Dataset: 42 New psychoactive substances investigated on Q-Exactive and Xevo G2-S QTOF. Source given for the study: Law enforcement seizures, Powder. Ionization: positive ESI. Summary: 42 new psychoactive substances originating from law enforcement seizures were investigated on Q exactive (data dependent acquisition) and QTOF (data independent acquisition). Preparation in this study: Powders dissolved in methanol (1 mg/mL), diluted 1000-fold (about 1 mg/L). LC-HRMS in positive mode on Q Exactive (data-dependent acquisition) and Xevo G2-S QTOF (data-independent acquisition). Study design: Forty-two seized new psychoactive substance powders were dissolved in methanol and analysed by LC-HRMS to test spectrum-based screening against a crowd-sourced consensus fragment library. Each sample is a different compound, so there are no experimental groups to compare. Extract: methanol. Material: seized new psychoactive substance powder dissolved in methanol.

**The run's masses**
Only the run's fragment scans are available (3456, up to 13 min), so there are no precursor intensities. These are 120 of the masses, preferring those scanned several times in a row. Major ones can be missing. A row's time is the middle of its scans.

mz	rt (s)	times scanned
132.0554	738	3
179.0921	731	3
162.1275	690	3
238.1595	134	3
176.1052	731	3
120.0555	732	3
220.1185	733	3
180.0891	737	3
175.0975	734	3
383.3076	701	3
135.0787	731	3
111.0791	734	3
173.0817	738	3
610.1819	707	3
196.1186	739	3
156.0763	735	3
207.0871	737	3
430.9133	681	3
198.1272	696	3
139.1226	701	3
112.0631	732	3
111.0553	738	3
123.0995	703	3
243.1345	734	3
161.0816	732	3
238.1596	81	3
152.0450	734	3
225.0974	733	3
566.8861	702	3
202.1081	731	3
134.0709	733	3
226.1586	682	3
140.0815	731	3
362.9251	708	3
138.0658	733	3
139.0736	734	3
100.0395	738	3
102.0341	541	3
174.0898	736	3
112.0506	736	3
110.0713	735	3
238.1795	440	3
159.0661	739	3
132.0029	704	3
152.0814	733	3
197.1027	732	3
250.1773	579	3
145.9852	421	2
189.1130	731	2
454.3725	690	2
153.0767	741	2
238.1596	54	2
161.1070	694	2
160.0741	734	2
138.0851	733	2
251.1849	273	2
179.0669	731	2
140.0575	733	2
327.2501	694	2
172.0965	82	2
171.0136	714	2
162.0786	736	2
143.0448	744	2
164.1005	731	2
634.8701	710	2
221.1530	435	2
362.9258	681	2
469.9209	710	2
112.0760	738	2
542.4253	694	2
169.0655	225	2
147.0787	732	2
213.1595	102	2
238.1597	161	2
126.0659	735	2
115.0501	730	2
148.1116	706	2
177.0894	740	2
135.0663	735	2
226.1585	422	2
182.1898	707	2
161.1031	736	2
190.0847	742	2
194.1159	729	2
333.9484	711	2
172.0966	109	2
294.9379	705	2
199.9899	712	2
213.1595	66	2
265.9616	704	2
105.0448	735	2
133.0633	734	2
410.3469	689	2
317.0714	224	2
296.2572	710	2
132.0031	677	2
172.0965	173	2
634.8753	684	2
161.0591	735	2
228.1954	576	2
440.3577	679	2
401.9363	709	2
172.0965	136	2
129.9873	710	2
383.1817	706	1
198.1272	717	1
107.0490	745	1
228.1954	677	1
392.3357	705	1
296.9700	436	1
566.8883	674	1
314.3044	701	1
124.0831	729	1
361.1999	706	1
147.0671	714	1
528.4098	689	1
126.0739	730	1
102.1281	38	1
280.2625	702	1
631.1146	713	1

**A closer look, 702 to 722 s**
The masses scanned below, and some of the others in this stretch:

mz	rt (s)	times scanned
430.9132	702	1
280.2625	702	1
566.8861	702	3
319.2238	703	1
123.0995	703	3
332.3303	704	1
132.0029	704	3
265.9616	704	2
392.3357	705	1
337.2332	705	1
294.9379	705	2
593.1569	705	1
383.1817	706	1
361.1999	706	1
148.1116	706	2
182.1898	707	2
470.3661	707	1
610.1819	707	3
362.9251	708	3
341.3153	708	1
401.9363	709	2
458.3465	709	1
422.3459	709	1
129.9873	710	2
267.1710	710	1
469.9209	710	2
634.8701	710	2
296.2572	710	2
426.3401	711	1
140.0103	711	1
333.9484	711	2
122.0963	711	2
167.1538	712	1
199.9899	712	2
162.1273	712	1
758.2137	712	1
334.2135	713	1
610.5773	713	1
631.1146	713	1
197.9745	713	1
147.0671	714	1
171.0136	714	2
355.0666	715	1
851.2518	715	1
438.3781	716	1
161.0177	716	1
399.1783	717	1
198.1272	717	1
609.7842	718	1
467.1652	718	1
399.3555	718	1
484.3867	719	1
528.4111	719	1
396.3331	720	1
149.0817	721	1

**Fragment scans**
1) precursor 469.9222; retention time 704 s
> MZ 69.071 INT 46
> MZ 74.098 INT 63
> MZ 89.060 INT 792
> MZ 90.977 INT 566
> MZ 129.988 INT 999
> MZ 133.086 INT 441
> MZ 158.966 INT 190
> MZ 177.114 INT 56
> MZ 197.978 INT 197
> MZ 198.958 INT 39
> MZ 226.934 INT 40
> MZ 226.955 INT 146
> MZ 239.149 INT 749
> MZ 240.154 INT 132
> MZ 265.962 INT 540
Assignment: Low-mass fragments fit 89.060 C4H9O2+, 74.098 C4H12N+. Commonly read as 89.060 (polyethylene glycol unit), though other structures fit.

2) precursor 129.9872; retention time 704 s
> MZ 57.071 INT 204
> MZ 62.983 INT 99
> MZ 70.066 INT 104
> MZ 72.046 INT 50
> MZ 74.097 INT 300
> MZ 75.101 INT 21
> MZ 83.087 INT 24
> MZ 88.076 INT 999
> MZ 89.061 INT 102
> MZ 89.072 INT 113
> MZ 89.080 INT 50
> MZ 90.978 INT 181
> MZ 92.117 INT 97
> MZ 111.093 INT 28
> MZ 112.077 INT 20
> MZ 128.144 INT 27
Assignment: No confident match or formula.

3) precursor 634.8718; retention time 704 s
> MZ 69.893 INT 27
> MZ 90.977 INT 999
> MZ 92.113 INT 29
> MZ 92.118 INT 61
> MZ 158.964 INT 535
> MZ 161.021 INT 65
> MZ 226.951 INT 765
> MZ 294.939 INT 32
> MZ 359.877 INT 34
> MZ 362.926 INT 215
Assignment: Reads as salt cluster ion. (p = 0.80)

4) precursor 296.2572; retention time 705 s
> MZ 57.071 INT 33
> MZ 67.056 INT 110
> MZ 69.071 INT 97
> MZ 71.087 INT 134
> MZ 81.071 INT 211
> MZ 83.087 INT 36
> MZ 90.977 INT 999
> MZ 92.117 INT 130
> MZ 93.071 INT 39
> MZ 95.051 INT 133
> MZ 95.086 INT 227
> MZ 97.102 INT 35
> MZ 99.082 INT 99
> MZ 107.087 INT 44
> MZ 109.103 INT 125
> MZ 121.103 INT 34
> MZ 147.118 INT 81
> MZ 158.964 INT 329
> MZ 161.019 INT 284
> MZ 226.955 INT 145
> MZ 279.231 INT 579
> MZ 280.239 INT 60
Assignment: Ion formula C18H34NO2+; adduct and structure open. Some main peaks are unassigned, so the spectrum may be mixed.

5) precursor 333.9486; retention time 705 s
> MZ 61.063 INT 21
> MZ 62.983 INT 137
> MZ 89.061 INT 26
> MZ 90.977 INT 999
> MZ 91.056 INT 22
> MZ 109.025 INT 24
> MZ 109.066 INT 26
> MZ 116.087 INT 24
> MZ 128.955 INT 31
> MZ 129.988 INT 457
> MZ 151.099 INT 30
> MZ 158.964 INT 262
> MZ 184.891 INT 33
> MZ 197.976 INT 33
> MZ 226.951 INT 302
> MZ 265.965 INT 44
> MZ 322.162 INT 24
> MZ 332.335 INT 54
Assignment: Reads as inorganic or metal-containing ion. (p = 0.80)

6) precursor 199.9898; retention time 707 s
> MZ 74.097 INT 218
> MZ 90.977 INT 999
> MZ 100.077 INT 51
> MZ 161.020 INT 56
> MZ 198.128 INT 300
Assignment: Reads as inorganic or metal-containing ion. This scan alone may not settle the call. (p = 0.77)

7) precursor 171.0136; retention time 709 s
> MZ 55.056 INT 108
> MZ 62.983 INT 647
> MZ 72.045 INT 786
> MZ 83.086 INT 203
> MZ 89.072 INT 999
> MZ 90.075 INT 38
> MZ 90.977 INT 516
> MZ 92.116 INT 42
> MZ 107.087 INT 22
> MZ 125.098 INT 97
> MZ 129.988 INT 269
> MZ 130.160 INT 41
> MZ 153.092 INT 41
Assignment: No confident match or formula.

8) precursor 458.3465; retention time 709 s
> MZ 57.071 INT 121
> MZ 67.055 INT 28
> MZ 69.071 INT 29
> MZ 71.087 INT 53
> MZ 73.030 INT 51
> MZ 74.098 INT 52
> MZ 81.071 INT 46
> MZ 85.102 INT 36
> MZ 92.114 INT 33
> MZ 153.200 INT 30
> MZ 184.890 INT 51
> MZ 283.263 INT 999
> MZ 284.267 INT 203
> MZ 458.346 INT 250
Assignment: Ranked ion formulas (unconfirmed): C25H48NO6+ 0.55. Under C25H48NO6+: peaks explained: 283.263 C18H35O2+, 81.071 C6H9+, 74.098 C4H12N+, 73.030 C3H5O2+, 71.087 C5H11+, 57.071 C4H9+.

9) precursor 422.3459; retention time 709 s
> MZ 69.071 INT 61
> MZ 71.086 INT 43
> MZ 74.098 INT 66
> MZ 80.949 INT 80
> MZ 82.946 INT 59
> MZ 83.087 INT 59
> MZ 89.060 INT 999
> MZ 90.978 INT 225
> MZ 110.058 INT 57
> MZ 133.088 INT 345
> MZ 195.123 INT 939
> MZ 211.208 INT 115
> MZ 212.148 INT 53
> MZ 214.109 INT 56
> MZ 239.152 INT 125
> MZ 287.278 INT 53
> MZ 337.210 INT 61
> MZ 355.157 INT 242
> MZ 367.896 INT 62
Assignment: Ranked ion formulas (unconfirmed): C22H48NO6+ 0.48. Low-mass fragments fit 89.060 C4H9O2+, 83.087 C6H11+, 74.098 C4H12N+, 69.071 C5H9+. Commonly read as 89.060 (polyethylene glycol unit), though other structures fit.

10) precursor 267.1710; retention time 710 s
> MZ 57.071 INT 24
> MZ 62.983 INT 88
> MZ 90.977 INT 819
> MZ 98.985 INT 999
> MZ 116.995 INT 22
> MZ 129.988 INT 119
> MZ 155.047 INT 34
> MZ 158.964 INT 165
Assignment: Best ion formula, uncertain: C12H28O4P+. This scan alone may not settle the call. Some main peaks are unassigned, so the spectrum may be mixed.

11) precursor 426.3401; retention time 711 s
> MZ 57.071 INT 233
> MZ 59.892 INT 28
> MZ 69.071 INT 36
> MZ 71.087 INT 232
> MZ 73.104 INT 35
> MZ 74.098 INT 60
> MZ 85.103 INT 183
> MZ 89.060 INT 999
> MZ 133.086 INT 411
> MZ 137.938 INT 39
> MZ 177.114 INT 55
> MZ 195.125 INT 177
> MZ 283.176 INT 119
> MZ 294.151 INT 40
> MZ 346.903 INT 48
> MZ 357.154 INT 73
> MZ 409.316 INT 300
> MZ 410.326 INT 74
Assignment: [M+NH4]+ of C21H44O7; a weak lead is CCCCCCCCCOCCOCCOCCOCCOCCOCCO or something close to it. (p = 0.51).
Possible structures for C21H44O7 [M+NH4]+ (probability): CCCCCCCCCOCCOCCOCCOCCOCCOCCO, p=0.37 | CC(C)CCCCCCOCCOCCOCCOCCOCCOCCO (in silico), p=0.04 | not listed, p=0.59
Annotated peaks: 57.071 = C4H9+ | 71.087 = C5H11+ | 85.103 = C6H13+ | 89.060 = C4H9O2+ | 133.086 = C6H13O3+ | 177.114 = C8H17O4+ | 195.125 = C8H19O5+ | 283.176 = C12H27O7+ | 409.316 = C21H45O7+

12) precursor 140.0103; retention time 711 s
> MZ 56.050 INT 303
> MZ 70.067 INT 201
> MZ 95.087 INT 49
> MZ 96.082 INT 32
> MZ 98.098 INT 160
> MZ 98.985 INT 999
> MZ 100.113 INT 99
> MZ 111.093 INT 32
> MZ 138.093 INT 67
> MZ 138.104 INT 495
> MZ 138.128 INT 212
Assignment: Best ion formula, uncertain: C2H7NO4P+.

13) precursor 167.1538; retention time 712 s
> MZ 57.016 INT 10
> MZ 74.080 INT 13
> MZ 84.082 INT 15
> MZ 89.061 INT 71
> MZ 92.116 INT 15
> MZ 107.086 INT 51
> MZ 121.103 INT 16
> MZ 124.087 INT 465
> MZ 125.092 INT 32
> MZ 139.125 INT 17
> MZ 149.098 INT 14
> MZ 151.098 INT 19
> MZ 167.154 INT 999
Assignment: Best ion formula, uncertain: C10H19N2+. The call may need more than this one scan.

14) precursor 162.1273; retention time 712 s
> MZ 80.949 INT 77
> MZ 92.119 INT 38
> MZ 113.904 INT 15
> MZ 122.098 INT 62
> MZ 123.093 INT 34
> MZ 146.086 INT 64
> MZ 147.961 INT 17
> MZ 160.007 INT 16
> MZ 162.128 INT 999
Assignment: Unknown.

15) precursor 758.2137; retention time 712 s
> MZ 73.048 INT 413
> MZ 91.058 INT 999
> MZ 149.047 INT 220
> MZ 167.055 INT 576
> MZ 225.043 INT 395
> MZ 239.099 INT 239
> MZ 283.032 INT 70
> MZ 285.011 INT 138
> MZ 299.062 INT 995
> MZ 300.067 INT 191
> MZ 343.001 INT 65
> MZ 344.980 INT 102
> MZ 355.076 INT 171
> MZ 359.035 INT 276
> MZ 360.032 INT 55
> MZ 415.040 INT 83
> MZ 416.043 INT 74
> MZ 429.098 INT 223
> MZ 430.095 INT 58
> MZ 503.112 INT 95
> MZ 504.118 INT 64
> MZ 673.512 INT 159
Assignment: Reads as siloxane background ion. (p = 0.95)

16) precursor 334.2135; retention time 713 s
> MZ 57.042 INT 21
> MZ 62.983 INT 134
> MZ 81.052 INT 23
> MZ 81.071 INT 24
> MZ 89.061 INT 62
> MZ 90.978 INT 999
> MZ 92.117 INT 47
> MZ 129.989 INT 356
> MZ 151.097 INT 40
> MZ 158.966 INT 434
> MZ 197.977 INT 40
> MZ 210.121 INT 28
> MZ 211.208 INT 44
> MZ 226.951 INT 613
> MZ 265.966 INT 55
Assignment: Ion formula C18H33KNO2+; adduct and structure open. Another ion of the same compound would help confirm this. Some main peaks are unassigned, so the spectrum may be mixed.

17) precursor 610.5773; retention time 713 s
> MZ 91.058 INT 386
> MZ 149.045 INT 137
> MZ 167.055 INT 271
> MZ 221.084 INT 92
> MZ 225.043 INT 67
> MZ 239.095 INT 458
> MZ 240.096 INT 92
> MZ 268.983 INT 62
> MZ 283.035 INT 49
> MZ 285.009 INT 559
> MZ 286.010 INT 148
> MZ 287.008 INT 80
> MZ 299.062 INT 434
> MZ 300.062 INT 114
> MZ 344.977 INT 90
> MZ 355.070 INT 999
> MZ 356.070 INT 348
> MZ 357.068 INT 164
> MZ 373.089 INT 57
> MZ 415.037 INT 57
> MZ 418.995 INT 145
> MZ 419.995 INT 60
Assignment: Reads as siloxane background ion. (p = 0.95)

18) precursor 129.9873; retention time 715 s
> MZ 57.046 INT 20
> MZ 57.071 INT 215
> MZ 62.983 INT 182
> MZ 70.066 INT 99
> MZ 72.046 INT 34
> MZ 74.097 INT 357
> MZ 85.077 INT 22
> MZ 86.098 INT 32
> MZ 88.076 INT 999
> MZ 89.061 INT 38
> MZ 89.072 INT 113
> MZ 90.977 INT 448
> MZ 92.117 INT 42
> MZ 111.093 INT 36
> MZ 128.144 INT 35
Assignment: No confident match or formula.

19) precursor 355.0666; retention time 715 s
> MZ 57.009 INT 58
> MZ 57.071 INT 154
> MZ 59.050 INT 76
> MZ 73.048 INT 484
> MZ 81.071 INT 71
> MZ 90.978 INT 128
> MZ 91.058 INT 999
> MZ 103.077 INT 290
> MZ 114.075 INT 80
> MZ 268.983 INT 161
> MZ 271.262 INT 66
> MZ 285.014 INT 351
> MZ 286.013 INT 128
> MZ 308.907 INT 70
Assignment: Reads as siloxane background ion. (p = 0.95)

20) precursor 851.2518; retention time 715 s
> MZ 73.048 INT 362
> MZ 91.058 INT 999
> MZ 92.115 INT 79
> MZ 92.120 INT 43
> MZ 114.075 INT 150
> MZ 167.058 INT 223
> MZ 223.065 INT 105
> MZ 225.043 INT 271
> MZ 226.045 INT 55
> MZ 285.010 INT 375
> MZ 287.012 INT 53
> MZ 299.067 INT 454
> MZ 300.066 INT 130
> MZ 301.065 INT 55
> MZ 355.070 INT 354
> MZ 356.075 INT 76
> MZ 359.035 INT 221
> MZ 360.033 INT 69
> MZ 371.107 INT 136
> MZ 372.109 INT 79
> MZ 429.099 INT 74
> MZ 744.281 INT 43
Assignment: Reads as siloxane background ion. (p = 0.95)

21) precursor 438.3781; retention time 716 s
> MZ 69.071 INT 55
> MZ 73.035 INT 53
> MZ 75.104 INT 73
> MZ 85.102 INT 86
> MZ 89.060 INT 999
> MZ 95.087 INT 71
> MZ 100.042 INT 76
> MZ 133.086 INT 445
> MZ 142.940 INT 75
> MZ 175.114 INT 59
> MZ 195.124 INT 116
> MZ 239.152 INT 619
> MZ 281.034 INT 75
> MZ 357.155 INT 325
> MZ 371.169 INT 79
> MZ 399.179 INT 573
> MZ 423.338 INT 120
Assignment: Best ion formula, uncertain: C23H52NO6+.

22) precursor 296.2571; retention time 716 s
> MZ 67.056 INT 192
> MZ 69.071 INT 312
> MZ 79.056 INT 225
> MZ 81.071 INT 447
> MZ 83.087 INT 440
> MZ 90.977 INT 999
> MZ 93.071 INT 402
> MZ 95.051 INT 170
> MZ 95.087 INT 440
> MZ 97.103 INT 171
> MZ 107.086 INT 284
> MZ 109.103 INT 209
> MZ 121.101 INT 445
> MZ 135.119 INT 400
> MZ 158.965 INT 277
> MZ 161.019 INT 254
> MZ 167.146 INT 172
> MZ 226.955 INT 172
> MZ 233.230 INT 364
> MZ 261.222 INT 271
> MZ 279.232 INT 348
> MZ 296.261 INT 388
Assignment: Ion formula C18H34NO2+; adduct and structure open. (p = 0.96).
Annotated peaks: 67.056 = C5H7+ | 69.071 = C5H9+ | 79.056 = C6H7+ | 81.071 = C6H9+ | 83.087 = C6H11+ | 93.071 = C7H9+ | 95.051 = C6H7O+ | 95.087 = C7H11+ | 97.103 = C7H13+ | 107.086 = C8H11+ | 109.103 = C8H13+ | 121.101 = C9H13+ | 135.119 = C10H15+ | 261.222 = C18H29O+ | 279.232 = C18H31O2+ | 296.261 = C18H34NO2+ (precursor)

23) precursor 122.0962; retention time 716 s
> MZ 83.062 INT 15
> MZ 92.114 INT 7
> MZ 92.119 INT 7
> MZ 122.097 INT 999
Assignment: Best ion formula, uncertain: C8H12N+.

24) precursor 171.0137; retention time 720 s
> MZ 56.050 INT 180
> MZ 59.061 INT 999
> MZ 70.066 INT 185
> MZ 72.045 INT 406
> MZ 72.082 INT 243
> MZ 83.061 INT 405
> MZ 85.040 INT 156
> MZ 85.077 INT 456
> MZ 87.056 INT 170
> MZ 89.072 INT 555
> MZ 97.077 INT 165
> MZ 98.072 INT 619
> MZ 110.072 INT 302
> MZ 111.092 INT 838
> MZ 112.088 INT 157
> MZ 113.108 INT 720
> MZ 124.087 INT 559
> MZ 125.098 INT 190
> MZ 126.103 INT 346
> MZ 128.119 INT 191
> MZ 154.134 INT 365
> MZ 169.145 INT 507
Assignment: Unknown.

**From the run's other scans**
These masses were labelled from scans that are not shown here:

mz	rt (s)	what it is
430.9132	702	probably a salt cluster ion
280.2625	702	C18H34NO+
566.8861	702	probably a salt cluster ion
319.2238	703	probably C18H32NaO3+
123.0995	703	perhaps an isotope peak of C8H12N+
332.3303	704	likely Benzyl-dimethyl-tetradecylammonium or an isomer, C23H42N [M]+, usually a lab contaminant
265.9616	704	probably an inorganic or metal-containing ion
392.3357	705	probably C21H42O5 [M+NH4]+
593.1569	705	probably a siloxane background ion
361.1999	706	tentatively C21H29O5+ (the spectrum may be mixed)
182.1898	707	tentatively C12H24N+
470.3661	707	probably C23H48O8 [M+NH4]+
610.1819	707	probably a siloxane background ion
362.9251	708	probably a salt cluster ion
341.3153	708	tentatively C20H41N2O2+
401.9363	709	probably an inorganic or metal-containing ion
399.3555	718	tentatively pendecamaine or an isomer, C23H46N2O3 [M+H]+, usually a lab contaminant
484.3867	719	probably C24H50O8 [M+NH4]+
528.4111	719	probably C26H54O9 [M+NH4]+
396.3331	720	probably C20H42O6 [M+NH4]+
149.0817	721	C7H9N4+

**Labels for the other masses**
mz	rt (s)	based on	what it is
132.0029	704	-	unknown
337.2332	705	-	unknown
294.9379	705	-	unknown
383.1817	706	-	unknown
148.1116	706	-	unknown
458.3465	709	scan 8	unknown
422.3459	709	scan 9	unknown
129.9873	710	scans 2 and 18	unknown
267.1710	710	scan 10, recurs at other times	tentatively C12H28O4P+ (the spectrum may be mixed) (perhaps background, or a peak's tail)
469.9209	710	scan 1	unknown
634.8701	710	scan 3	probably a salt cluster ion
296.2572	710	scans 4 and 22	probably C18H34NO2+ (the spectrum may be mixed)
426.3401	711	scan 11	tentatively CCCCCCCCCOCCOCCOCCOCCOCCOCCO or an isomer, C21H44O7 [M+NH4]+, usually a lab contaminant
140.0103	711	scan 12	tentatively C2H7NO4P+
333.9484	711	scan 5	probably an inorganic or metal-containing ion
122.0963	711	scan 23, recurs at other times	tentatively C8H12N+ (perhaps background, or a peak's tail)
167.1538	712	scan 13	tentatively C10H19N2+
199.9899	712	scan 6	probably an inorganic or metal-containing ion
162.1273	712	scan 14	unknown
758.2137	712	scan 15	probably a siloxane background ion
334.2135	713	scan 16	probably C18H33KNO2+ (the spectrum may be mixed)
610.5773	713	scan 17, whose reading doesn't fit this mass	unknown
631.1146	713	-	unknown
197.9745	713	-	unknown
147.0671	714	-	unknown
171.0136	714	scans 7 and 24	unknown
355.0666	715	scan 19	probably a siloxane background ion
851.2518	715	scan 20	probably a siloxane background ion
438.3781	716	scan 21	tentatively C23H52NO6+
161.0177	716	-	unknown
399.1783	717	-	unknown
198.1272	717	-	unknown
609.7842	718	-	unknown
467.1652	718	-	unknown